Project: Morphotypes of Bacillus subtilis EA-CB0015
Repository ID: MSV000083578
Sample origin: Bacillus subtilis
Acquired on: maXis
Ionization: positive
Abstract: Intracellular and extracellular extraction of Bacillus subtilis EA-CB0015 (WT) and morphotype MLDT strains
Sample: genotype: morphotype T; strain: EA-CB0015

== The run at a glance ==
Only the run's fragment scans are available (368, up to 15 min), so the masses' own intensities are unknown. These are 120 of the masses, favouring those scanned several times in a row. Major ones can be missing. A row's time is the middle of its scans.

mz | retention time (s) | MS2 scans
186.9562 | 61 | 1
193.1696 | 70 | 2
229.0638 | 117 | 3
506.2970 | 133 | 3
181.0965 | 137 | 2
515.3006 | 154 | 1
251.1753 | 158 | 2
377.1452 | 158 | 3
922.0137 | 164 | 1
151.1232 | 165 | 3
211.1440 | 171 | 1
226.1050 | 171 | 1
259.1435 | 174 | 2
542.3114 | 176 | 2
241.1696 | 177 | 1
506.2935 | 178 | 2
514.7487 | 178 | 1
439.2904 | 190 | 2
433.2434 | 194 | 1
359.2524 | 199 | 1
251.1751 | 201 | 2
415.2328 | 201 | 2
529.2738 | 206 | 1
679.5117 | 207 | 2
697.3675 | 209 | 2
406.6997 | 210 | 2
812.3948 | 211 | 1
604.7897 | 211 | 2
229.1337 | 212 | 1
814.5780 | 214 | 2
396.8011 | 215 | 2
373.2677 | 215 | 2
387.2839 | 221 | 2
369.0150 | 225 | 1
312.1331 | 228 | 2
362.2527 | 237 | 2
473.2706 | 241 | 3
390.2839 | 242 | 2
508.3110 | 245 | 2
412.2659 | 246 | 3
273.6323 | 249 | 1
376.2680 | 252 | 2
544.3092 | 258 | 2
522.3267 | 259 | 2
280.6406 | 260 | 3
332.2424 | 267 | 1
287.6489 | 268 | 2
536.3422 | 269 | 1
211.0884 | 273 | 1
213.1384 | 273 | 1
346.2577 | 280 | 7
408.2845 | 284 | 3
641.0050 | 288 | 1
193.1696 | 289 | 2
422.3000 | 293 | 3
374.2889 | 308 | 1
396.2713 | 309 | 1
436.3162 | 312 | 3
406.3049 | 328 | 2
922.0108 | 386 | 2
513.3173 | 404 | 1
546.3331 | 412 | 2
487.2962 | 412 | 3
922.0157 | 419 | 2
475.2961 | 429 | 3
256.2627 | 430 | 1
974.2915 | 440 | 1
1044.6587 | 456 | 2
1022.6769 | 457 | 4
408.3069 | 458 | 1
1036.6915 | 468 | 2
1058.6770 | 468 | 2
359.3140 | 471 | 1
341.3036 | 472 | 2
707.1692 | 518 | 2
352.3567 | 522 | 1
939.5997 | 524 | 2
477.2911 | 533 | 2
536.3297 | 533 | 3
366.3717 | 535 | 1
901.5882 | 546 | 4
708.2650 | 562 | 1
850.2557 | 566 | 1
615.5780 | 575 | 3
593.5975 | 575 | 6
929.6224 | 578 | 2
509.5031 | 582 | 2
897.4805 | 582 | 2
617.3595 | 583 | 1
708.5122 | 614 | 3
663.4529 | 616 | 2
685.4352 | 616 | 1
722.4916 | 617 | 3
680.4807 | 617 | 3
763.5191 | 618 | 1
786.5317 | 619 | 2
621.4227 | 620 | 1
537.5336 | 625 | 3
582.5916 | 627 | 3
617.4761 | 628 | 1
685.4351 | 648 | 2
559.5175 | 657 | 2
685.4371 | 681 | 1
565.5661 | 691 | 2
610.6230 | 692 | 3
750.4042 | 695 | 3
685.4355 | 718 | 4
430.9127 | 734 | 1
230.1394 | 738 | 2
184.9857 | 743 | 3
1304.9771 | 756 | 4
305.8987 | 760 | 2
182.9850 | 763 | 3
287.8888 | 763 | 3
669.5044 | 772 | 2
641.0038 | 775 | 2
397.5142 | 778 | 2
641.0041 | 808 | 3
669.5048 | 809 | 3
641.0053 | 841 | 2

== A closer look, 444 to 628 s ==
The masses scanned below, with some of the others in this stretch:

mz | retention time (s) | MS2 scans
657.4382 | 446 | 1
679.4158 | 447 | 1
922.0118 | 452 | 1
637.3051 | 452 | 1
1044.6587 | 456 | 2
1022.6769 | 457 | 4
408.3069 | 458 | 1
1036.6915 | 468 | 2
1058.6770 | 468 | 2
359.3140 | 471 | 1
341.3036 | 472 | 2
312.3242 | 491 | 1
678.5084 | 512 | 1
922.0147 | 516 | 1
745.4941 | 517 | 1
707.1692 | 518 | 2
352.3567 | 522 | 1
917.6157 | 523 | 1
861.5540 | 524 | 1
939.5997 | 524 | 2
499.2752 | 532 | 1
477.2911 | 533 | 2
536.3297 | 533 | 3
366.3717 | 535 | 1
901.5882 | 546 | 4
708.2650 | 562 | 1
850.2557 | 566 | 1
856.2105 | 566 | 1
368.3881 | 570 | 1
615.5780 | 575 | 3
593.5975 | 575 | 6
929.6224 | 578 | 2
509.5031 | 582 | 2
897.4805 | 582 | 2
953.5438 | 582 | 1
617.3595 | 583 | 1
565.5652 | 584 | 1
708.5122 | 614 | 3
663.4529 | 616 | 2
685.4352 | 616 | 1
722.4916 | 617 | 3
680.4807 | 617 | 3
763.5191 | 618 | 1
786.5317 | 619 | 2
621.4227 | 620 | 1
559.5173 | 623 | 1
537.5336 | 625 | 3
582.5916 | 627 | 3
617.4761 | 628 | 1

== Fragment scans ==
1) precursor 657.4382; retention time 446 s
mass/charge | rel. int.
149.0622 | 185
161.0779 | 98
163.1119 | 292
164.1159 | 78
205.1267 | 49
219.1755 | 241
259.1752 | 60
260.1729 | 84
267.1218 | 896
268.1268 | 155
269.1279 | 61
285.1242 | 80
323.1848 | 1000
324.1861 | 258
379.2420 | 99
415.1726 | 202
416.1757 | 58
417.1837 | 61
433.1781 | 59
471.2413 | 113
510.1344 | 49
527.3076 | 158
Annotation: [M+H]+ of C39H60O8; best candidate, uncertain: CC(C)(C)c1cc(CCC(=O)OCC(CO)(CO)COC(=O)CCc2cc(C(C)(C)C)c(O)c(C(C)(C)C)c2)cc(C(C)(C)C)c1O. Likely class: Benzene and substituted derivatives.
Peak formulas, by exact mass:
  163.1119 C11H15O+
  219.1755 C15H23O+
  267.1218 C14H19O5+
  323.1848 C18H27O5+
  415.1726 C23H27O7+
  471.2413 C27H35O7+
Chance of each structure for C39H60O8 [M+H]+:
  0.62 CC(C)(C)c1cc(CCC(=O)OCC(CO)(CO)COC(=O)CCc2cc(C(C)(C)C)c(O)c(C(C)(C)C)c2)cc(C(C)(C)C)c1O
  0.07 CC(C)(C)c1cc(CCC(=O)OCC(C)(COC(=O)CCc2cc(C(C)(C)C)c(O)c(C(C)(C)C)c2)C(O)O)cc(C(C)(C)C)c1O
  0.31 not listed

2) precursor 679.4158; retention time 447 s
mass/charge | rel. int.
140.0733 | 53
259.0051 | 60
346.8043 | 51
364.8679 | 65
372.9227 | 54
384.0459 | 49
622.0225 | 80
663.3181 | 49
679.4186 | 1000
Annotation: Comes out with scan 1, and together they fit one molecule, C39H60O8, as [M+H]+ there and [M+Na]+ here. That would make the ion C39H60NaO8+.

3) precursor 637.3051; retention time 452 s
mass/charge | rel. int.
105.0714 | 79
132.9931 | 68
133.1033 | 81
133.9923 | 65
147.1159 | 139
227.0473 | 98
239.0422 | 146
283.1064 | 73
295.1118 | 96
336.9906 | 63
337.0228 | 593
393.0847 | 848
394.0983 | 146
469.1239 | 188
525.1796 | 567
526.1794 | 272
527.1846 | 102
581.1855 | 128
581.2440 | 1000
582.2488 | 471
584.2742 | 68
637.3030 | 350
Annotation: Best ion formula, uncertain: C33H51O8P2+.
Peak formulas, by exact mass:
  105.0714 C8H9+
  147.1159 C11H15+
  227.0473 C10H12O4P+
  393.0847 C15H23O8P2+
  525.1796 C25H35O8P2+
  581.2440 C29H43O8P2+ loss of C4H8
  637.3030 C33H51O8P2+ precursor
Chance of each structure for C33H50O8P2 [M+H]+:
  0.47 CC(C)(C)c1ccc(OP2(=O)OCC3(CO2)COP(=O)(Oc2ccc(C(C)(C)C)cc2C(C)(C)C)OC3)c(C(C)(C)C)c1
  0.53 not listed

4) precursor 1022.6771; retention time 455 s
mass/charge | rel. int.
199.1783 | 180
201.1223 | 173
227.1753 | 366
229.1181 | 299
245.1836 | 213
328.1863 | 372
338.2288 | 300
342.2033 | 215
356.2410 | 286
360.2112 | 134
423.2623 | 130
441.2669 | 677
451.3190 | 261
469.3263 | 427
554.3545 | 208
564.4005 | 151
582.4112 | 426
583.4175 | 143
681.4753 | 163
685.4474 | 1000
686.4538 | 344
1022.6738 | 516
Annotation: C52H91N7O13, [M+H]+: Surfactin B or an isomer (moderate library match). CC(C)CCCCCCCCC1CC(=O)NC(CCC(=O)O)C(=O)NC(CC(C)C)C(=O)NC(CC(C)C)C(=O)NC(C(C)C)C(=O)NC(CC(=O)O)C(=O)NC(CC(C)C)C(=O)NC(CC(C)C)C(=O)O1 The spectrum does not place double bonds or branches.
Peak formulas, by exact mass:
  227.1753 C12H23N2O2+
  229.1181 C10H17N2O4+
  1022.6738 C52H92N7O13+ precursor

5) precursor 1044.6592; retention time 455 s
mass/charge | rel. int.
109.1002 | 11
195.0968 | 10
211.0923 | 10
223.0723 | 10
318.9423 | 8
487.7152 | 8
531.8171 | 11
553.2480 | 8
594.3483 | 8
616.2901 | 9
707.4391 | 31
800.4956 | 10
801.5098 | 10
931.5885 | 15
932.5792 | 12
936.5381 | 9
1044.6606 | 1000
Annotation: Comes out with scan 4, and together they fit one molecule, C52H91N7O13, as [M+H]+ there and [M+Na]+ here. The ion is then C52H91N7NaO13+.
Peak formulas, by exact mass:
  318.9423 C4N4NaO12+
  1044.6606 C52H91N7NaO13+ precursor
Chance of each structure for C52H91N7O13 [M+Na]+:
  0.13 Surfactin B, CC(C)CCCCCCCCC1CC(=O)NC(CCC(=O)O)C(=O)NC(CC(C)C)C(=O)NC(CC(C)C)C(=O)NC(C(C)C)C(=O)NC(CC(=O)O)C(=O)NC(CC(C)C)C(=O)NC(CC(C)C)C(=O)O1
  0.87 not listed

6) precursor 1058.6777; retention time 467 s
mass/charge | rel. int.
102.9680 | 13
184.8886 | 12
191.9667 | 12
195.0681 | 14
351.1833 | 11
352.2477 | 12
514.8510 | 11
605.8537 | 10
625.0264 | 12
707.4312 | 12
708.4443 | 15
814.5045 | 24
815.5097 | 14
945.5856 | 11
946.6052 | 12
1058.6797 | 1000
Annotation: Best ion formula, uncertain: C53H93N7NaO13+. This scan alone may not settle the call.
Peak formulas, by exact mass:
  195.0681 C11H7N4+
  1058.6797 C53H93N7NaO13+ precursor
Chance of each structure for C53H93N7O13 [M+Na]+:
  0.20 Surfactin C, CC(C)CCCCCCCCCC1CC(O)=NC(CCC(=O)O)C(O)=NC(CC(C)C)C(O)=NC(CC(C)C)C(O)=NC(C(C)C)C(O)=NC(CC(=O)O)C(O)=NC(CC(C)C)C(O)=NC(CC(C)C)C(=O)O1
  0.80 not listed

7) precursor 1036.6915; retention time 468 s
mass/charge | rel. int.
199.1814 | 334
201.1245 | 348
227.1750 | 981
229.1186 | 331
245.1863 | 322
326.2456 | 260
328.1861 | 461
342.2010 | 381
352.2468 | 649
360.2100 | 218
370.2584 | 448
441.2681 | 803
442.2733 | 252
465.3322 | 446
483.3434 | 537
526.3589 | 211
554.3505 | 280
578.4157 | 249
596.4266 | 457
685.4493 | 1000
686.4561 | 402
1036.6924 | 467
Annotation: Ion C53H94N7O13+, likely [M+H]+ of C53H93N7O13; structure open.
Peak formulas, by exact mass:
  199.1814 C11H23N2O+
  201.1245 C9H17N2O3+
  227.1750 C12H23N2O2+
  245.1863 C12H25N2O3+
  326.2456 C17H32N3O3+
  1036.6924 C53H94N7O13+ precursor
Chance of each structure for C53H93N7O13 [M+H]+:
  0.11 Surfactin C, CC(C)CCCCCCCCCC1CC(O)=NC(CCC(=O)O)C(O)=NC(CC(C)C)C(O)=NC(CC(C)C)C(O)=NC(C(C)C)C(O)=NC(CC(=O)O)C(O)=NC(CC(C)C)C(O)=NC(CC(C)C)C(=O)O1
  0.11 CCCCCCCCCCCCC1CC(=O)NC(CCC(=O)O)C(=O)NC(CC(C)C)C(=O)NC(CC(C)C)C(=O)NC(C(C)C)C(=O)NC(CC(=O)O)C(=O)NC(CC(C)C)C(=O)NC(CC(C)C)C(=O)O1
  0.06 CCC(C)CCCCCCCCC1CC(O)=NC(CCC(=O)O)C(O)=NC(CC(C)C)C(O)=NC(CC(C)C)C(O)=NC(C(C)C)C(O)=NC(CC(=O)O)C(O)=NC(CC(C)C)C(O)=NC(CC(C)C)C(=O)O1
  0.04 CC(C)CCCCCCCCCCC1OC(=O)C(CC(C)C)NC(=O)C(CC(C)C)NC(=O)C(CC(=O)O)NC(=O)C(C(C)C)NC(=O)C(CC(C)C)NC(=O)C(CC(C)C)NC(=O)C(CCC(=O)O)NC1=O
  0.68 not listed

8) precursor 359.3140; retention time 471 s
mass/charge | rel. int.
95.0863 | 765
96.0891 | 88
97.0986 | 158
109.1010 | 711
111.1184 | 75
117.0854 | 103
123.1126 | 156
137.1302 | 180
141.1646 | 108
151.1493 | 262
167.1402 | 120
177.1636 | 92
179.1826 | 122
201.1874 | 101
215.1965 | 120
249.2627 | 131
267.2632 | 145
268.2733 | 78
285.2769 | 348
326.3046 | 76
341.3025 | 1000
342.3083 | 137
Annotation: Best ion formula, uncertain: C21H43O4+. This scan alone may not settle the call.

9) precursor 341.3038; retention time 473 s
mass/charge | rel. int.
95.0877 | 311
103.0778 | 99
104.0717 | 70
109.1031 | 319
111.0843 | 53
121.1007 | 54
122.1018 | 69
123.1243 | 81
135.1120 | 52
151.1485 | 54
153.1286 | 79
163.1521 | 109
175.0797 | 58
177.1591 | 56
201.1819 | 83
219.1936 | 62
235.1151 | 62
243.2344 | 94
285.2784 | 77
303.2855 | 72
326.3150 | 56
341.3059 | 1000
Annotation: Best ion formula, uncertain: C21H41O3+.

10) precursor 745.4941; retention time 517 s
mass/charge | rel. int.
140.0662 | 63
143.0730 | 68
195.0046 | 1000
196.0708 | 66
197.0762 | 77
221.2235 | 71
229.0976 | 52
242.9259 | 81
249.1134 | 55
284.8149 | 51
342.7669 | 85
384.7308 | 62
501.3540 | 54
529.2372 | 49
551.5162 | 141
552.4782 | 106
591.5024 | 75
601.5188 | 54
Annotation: Best ion formula, uncertain: C38H75NaO10P+.
Peak formulas, by exact mass:
  249.1134 C14H17O4+
  501.3540 C24H54O8P+
  601.5188 C37H70NaO4+

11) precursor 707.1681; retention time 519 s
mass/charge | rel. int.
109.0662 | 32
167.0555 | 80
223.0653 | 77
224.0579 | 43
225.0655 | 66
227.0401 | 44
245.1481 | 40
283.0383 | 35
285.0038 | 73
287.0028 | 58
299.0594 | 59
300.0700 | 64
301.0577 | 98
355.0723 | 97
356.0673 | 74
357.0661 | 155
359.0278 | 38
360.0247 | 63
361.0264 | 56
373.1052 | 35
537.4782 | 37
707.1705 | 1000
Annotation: Reads as siloxane background ion. This scan alone may not settle the call.

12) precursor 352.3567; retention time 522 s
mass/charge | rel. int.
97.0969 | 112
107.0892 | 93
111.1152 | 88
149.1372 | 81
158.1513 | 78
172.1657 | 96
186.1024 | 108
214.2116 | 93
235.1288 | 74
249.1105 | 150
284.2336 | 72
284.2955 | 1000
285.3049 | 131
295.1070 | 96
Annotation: Ion formula C23H46NO+; adduct and structure open. This scan alone may not settle the call.
Peak formulas, by exact mass:
  284.2955 C18H38NO+ loss of C5H8

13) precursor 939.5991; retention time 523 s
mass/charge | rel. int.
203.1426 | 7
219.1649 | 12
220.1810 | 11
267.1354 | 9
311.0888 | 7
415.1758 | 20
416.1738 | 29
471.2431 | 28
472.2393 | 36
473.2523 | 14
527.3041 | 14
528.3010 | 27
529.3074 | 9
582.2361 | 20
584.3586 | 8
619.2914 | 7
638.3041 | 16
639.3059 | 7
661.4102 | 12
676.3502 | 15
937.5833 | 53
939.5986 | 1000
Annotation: Best ion formula, uncertain: C56H84NaO10+. This ion alone may not settle the call.
Peak formulas, by exact mass:
  267.1354 C16H20NaO2+
  471.2431 C27H35O7+
  939.5986 C56H84NaO10+ precursor

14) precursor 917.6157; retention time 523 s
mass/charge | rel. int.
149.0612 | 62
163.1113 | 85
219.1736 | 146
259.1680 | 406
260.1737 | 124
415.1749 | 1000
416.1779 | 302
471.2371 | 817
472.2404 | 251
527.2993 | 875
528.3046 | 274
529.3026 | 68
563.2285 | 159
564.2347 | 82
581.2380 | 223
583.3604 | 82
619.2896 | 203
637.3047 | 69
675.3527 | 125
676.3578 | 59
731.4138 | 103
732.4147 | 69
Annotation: Likely CC(C)(C)c1cc(CCC(=O)OCC(CO)(COC(=O)CCc2cc(C(C)(C)C)c(O)c(C(C)(C)C)c2)COC(=O)CCc2cc(C(C)(C)C)c(O)c(C(C)(C)C)c2)cc(C(C)(C)C)c1O (C56H84O10, [M+H]+).
Peak formulas, by exact mass:
  149.0612 C9H9O2+
  163.1113 C11H15O+
  219.1736 C15H23O+ (*Cc1cc(C(C)(C)C)c(O)c(C(C)(C)C)c1)
  259.1680 C17H23O2+
  415.1749 C23H27O7+
  527.2993 C31H43O7+
  563.2285 C32H35O9+
  581.2380 C32H37O10+
  583.3604 C35H51O7+
  619.2896 C36H43O9+
  637.3047 C36H45O10+
  675.3527 C40H51O9+
  731.4138 C44H59O9+
Chance of each structure for C56H84O10 [M+H]+:
  0.72 CC(C)(C)c1cc(CCC(=O)OCC(CO)(COC(=O)CCc2cc(C(C)(C)C)c(O)c(C(C)(C)C)c2)COC(=O)CCc2cc(C(C)(C)C)c(O)c(C(C)(C)C)c2)cc(C(C)(C)C)c1O
  0.28 not listed

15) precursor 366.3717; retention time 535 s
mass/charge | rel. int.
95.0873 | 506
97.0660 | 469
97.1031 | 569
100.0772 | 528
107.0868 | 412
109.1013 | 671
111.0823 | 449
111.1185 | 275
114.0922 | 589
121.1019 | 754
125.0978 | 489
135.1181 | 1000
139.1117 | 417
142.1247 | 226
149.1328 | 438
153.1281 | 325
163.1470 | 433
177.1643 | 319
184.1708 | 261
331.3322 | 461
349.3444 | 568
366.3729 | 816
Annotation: Tentatively the lipid FA 24:1 amide (C24H47NO, [M+H]+).
Peak formulas, by exact mass:
  97.0660 C6H9O+
  100.0772 C5H10NO+
  107.0868 C8H11+
  109.1013 C8H13+
  111.1185 C8H15+
  114.0922 C6H12NO+
  121.1019 C9H13+
  125.0978 C8H13O+
  135.1181 C10H15+
  139.1117 C9H15O+
  149.1328 C11H17+
  153.1281 C10H17O+
  177.1643 C13H21+
  184.1708 C11H22NO+
  349.3444 C24H45O+ loss of NH3
  366.3729 C24H48NO+ precursor

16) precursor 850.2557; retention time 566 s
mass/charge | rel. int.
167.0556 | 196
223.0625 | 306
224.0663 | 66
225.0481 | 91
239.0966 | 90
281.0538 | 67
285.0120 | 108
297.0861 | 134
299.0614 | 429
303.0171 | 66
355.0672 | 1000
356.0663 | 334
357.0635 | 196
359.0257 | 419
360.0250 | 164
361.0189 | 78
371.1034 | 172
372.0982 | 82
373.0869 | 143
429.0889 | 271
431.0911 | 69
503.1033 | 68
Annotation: Reads as siloxane background ion.

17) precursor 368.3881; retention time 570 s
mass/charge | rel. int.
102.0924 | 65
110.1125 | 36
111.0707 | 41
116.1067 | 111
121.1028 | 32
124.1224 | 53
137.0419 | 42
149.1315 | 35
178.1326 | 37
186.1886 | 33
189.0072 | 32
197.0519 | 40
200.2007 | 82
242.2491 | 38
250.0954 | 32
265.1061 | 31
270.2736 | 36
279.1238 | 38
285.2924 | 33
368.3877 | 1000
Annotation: Best ion formula, uncertain: C24H50NO+.

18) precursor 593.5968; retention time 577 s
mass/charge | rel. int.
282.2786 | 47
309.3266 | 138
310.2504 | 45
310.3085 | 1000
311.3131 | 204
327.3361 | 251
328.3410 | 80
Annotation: Likely CCCCCCCCCCCCCCCCCC(=O)NCCNC(=O)CCCCCCCCCCCCCCCCC or a close isomer (C38H76N2O2, [M+H]+). Likely class: Fatty Acyls.
Peak formulas, by exact mass:
  282.2786 C18H36NO+
  309.3266 C20H41N2+
  310.3085 C20H40NO+
  327.3361 C20H43N2O+

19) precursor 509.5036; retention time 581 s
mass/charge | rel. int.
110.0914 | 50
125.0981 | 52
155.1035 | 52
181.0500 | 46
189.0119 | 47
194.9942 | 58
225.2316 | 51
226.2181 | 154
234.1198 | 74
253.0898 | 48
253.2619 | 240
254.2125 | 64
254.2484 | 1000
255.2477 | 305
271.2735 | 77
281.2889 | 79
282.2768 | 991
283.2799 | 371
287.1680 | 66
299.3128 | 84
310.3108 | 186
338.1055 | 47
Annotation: Ion formula C32H65N2O2+; adduct and structure open. This scan alone may not settle the call.

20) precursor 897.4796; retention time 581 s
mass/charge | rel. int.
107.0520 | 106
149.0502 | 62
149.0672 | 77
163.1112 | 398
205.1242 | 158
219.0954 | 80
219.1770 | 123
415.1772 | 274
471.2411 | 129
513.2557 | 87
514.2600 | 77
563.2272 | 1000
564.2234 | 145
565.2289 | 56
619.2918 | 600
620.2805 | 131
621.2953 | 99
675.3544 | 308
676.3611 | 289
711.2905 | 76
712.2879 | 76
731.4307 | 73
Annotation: Best ion formula, uncertain: C53H69O12+.
Peak formulas, by exact mass:
  163.1112 C11H15O+
  205.1242 C13H17O2+
  415.1772 C23H27O7+
  563.2272 C32H35O9+
  619.2918 C36H43O9+
  675.3544 C40H51O9+
  731.4307 C48H59O6+
Chance of each structure for C53H68O12 [M+H]+:
  0.14 CC(C)(C)c1cc(CCC(=O)OCC(COC(=O)CCc2ccc(O)cc2)(COC(=O)CCc2ccc(O)cc2)COC(=O)CCc2cc(C(C)(C)C)c(O)c(C(C)(C)C)c2)ccc1O (in silico)
  0.86 not listed

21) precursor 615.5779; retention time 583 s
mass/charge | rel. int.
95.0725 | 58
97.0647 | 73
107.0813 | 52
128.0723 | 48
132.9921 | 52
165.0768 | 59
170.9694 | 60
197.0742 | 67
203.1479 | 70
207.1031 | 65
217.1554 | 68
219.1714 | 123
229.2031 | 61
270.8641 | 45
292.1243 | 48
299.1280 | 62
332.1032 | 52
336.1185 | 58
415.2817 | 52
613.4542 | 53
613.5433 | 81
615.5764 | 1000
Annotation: Comes out with scan 18, and together they fit one molecule, C38H76N2O2, as [M+H]+ there and [M+Na]+ here. That would make the ion C38H76N2NaO2+.

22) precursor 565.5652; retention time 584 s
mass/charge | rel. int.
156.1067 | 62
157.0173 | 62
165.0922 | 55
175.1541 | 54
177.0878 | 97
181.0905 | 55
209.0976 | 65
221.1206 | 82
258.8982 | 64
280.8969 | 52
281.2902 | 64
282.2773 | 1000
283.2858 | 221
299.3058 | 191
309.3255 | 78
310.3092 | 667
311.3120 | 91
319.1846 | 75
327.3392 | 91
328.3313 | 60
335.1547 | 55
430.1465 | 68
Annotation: [M+H]+ of C36H72N2O2; a weak lead is N-[2-(hexadecanoylamino)ethyl]octadecanamide, CCCCCCCCCCCCCCCCCC(=O)NCCNC(=O)CCCCCCCCCCCCCCC or something close to it. This scan alone may not settle the call.
Peak formulas, by exact mass:
  165.0922 C10H13O2+
  282.2773 C18H36NO+
  299.3058 C18H39N2O+
  309.3255 C20H41N2+
  310.3092 C20H40NO+
  327.3392 C20H43N2O+

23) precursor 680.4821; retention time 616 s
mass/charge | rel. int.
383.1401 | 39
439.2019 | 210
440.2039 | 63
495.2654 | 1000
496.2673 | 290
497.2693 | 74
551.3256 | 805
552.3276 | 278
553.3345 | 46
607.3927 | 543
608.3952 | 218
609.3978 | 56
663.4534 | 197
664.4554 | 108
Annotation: Best ion formula, uncertain: C42H67NO4P+.
Peak formulas, by exact mass:
  439.2019 C26H32O4P+
  495.2654 C30H40O4P+
  551.3256 C34H48O4P+
  607.3927 C38H56O4P+ loss of C4H11N
  663.4534 C42H64O4P+ loss of NH3
  664.4554 C41H63NO4P+ loss of CH4

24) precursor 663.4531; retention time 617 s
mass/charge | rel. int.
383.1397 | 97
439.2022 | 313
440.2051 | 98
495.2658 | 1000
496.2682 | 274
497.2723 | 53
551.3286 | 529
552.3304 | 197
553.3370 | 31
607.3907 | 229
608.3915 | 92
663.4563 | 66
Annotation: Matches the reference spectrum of Tris(2,4-di-tert-butylphenyl)phosphate. Formula C42H63O4P, ion [M+H]+, structure CC(C)(C)c1ccc(OP(=O)(Oc2ccc(C(C)(C)C)cc2C(C)(C)C)Oc2ccc(C(C)(C)C)cc2C(C)(C)C)c(C(C)(C)C)c1.
Peak formulas, by exact mass:
  383.1397 C22H24O4P+
  439.2022 C26H32O4P+
  495.2658 C30H40O4P+
  551.3286 C34H48O4P+
  607.3907 C38H56O4P+ loss of C4H8
  663.4563 C42H64O4P+ precursor

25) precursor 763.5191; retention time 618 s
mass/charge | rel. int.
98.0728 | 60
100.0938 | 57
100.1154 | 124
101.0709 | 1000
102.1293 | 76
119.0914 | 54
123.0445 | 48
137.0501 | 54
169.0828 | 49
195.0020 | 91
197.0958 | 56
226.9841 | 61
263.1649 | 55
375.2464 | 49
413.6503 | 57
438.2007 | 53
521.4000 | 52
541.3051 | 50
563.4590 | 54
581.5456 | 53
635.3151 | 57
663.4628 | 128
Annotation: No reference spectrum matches. No confident formula. Small ions: 102.1293 C6H16N+, 101.0709 C4H9N2O+.

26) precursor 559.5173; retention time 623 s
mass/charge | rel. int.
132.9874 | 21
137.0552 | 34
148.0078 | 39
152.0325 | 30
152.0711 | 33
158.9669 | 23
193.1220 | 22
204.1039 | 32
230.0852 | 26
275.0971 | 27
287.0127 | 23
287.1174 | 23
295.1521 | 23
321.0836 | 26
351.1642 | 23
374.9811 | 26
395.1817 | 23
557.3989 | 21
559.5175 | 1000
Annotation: Best ion formula, uncertain: C34H68N2NaO2+. This ion alone may not settle the call.

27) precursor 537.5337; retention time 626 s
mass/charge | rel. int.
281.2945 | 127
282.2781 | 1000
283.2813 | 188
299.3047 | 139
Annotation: [M+H]+ of C34H68N2O2; a weak lead is N-[2-(hexadecanoylamino)ethyl]hexadecanamide, CCCCCCCCCCCCCCCC(=O)NCCNC(=O)CCCCCCCCCCCCCCC or something close to it. Likely class: Fatty Acyls.
Peak formulas, by exact mass:
  281.2945 C18H37N2+
  282.2781 C18H36NO+
  299.3047 C18H39N2O+

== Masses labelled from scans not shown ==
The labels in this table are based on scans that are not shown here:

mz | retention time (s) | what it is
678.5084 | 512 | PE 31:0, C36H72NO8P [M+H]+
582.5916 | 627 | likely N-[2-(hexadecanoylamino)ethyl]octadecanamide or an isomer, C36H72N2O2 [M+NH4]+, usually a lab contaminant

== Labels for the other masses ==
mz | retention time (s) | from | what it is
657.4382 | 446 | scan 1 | tentatively CC(C)(C)c1cc(CCC(=O)OCC(CO)(CO)COC(=O)CCc2cc(C(C)(C)C)c(O)c(C(C)(C)C)c2)cc(C(C)(C)C)c1O, C39H60O8 [M+H]+, usually a lab contaminant
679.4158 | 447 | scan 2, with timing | probably [M+Na]+ of the molecule that gives 657.4382 (C39H60O8), usually a lab contaminant
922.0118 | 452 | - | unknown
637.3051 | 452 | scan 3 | tentatively C33H51O8P2+
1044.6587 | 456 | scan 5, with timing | probably [M+Na]+ of the molecule that gives 1022.6769 (tentatively Surfactin B or an isomer)
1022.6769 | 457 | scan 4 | tentatively Surfactin B or an isomer, C52H91N7O13 [M+H]+
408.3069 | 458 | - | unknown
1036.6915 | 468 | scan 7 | probably C53H93N7O13 [M+H]+
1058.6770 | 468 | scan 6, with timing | probably [M+Na]+ of the molecule that gives 1036.6915 (C53H93N7O13)
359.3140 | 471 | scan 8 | tentatively C21H43O4+
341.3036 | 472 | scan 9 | tentatively C21H41O3+
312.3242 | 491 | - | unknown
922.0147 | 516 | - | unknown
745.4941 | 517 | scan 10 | tentatively C38H75NaO10P+
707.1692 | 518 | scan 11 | probably a siloxane background ion
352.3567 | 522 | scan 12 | probably C23H46NO+
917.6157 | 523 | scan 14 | likely CC(C)(C)c1cc(CCC(=O)OCC(CO)(COC(=O)CCc2cc(C(C)(C)C)c(O)c(C(C)(C)C)c2)COC(=O)CCc2cc(C(C)(C)C)c(O)c(C(C)(C)C)c2)cc(C(C)(C)C)c1O, C56H84O10 [M+H]+, usually a lab contaminant
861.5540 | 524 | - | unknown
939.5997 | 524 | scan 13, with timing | probably [M+Na]+ of the molecule that gives 917.6157 (C56H84O10), usually a lab contaminant
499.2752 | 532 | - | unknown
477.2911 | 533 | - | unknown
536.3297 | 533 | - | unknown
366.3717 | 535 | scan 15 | tentatively FA 24:1 amide, C24H47NO [M+H]+, usually a lab contaminant
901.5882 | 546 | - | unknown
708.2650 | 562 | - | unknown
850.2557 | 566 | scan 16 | probably a siloxane background ion
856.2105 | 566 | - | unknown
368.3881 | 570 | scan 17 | tentatively C24H50NO+
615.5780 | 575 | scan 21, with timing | probably [M+Na]+ of the molecule that gives 593.5975 (C38H76N2O2), usually a lab contaminant
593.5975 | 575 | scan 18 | likely CCCCCCCCCCCCCCCCCC(=O)NCCNC(=O)CCCCCCCCCCCCCCCCC or an isomer, C38H76N2O2 [M+H]+, usually a lab contaminant
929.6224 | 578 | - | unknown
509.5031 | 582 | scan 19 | probably C32H65N2O2+
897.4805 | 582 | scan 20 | tentatively C53H69O12+
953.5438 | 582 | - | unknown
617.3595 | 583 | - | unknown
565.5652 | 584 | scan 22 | tentatively N-[2-(hexadecanoylamino)ethyl]octadecanamide or an isomer, C36H72N2O2 [M+H]+, usually a lab contaminant
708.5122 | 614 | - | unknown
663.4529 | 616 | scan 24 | putatively Tris(2,4-di-tert-butylphenyl)phosphate, C42H63O4P [M+H]+, usually a lab contaminant
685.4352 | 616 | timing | probably [M+Na]+ of the molecule that gives 663.4529 (putatively Tris(2,4-di-tert-butylphenyl)phosphate), usually a lab contaminant
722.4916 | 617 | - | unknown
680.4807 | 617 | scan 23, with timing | probably [M+NH4]+ of the molecule that gives 663.4529 (putatively Tris(2,4-di-tert-butylphenyl)phosphate), usually a lab contaminant
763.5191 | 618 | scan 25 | unknown
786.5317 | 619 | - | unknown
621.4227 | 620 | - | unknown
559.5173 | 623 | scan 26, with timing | probably [M+Na]+ of the molecule that gives 537.5336 (tentatively N-[2-(hexadecanoylamino)ethyl]hexadecanamide or an isomer), usually a lab contaminant
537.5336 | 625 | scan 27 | tentatively N-[2-(hexadecanoylamino)ethyl]hexadecanamide or an isomer, C34H68N2O2 [M+H]+, usually a lab contaminant
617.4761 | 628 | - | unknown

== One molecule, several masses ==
- At 446 s, 2 masses probably come from one molecule, tentatively CC(C)(C)c1cc(CCC(=O)OCC(CO)(CO)COC(=O)CCc2cc(C(C)(C)C)c(O)c(C(C)(C)C)c2)cc(C(C)(C)C)c1O (C39H60O8), usually a lab contaminant: 657.4382 [M+H]+ and 679.4158 [M+Na]+.
- At 457 s, 2 masses probably come from one molecule, tentatively Surfactin B or an isomer (C52H91N7O13): 1022.6769 [M+H]+ and 1044.6587 [M+Na]+.
- At 468 s, 2 masses probably come from one molecule, C53H93N7O13: 1036.6915 [M+H]+ and 1058.6770 [M+Na]+.
- At 523 s, 2 masses probably come from one molecule, likely CC(C)(C)c1cc(CCC(=O)OCC(CO)(COC(=O)CCc2cc(C(C)(C)C)c(O)c(C(C)(C)C)c2)COC(=O)CCc2cc(C(C)(C)C)c(O)c(C(C)(C)C)c2)cc(C(C)(C)C)c1O (C56H84O10), usually a lab contaminant: 917.6157 [M+H]+ and 939.5997 [M+Na]+.
- At 575 s, 2 masses probably come from one molecule, likely CCCCCCCCCCCCCCCCCC(=O)NCCNC(=O)CCCCCCCCCCCCCCCCC or an isomer (C38H76N2O2), usually a lab contaminant: 593.5975 [M+H]+ and 615.5780 [M+Na]+.
- At 616 s, 3 masses probably come from one molecule, putatively Tris(2,4-di-tert-butylphenyl)phosphate (C42H63O4P), usually a lab contaminant: 663.4529 [M+H]+, 685.4352 [M+Na]+ and 680.4807 [M+NH4]+.
- At 625 s, 2 masses probably come from one molecule, tentatively N-[2-(hexadecanoylamino)ethyl]hexadecanamide or an isomer (C34H68N2O2), usually a lab contaminant: 537.5336 [M+H]+ and 559.5173 [M+Na]+.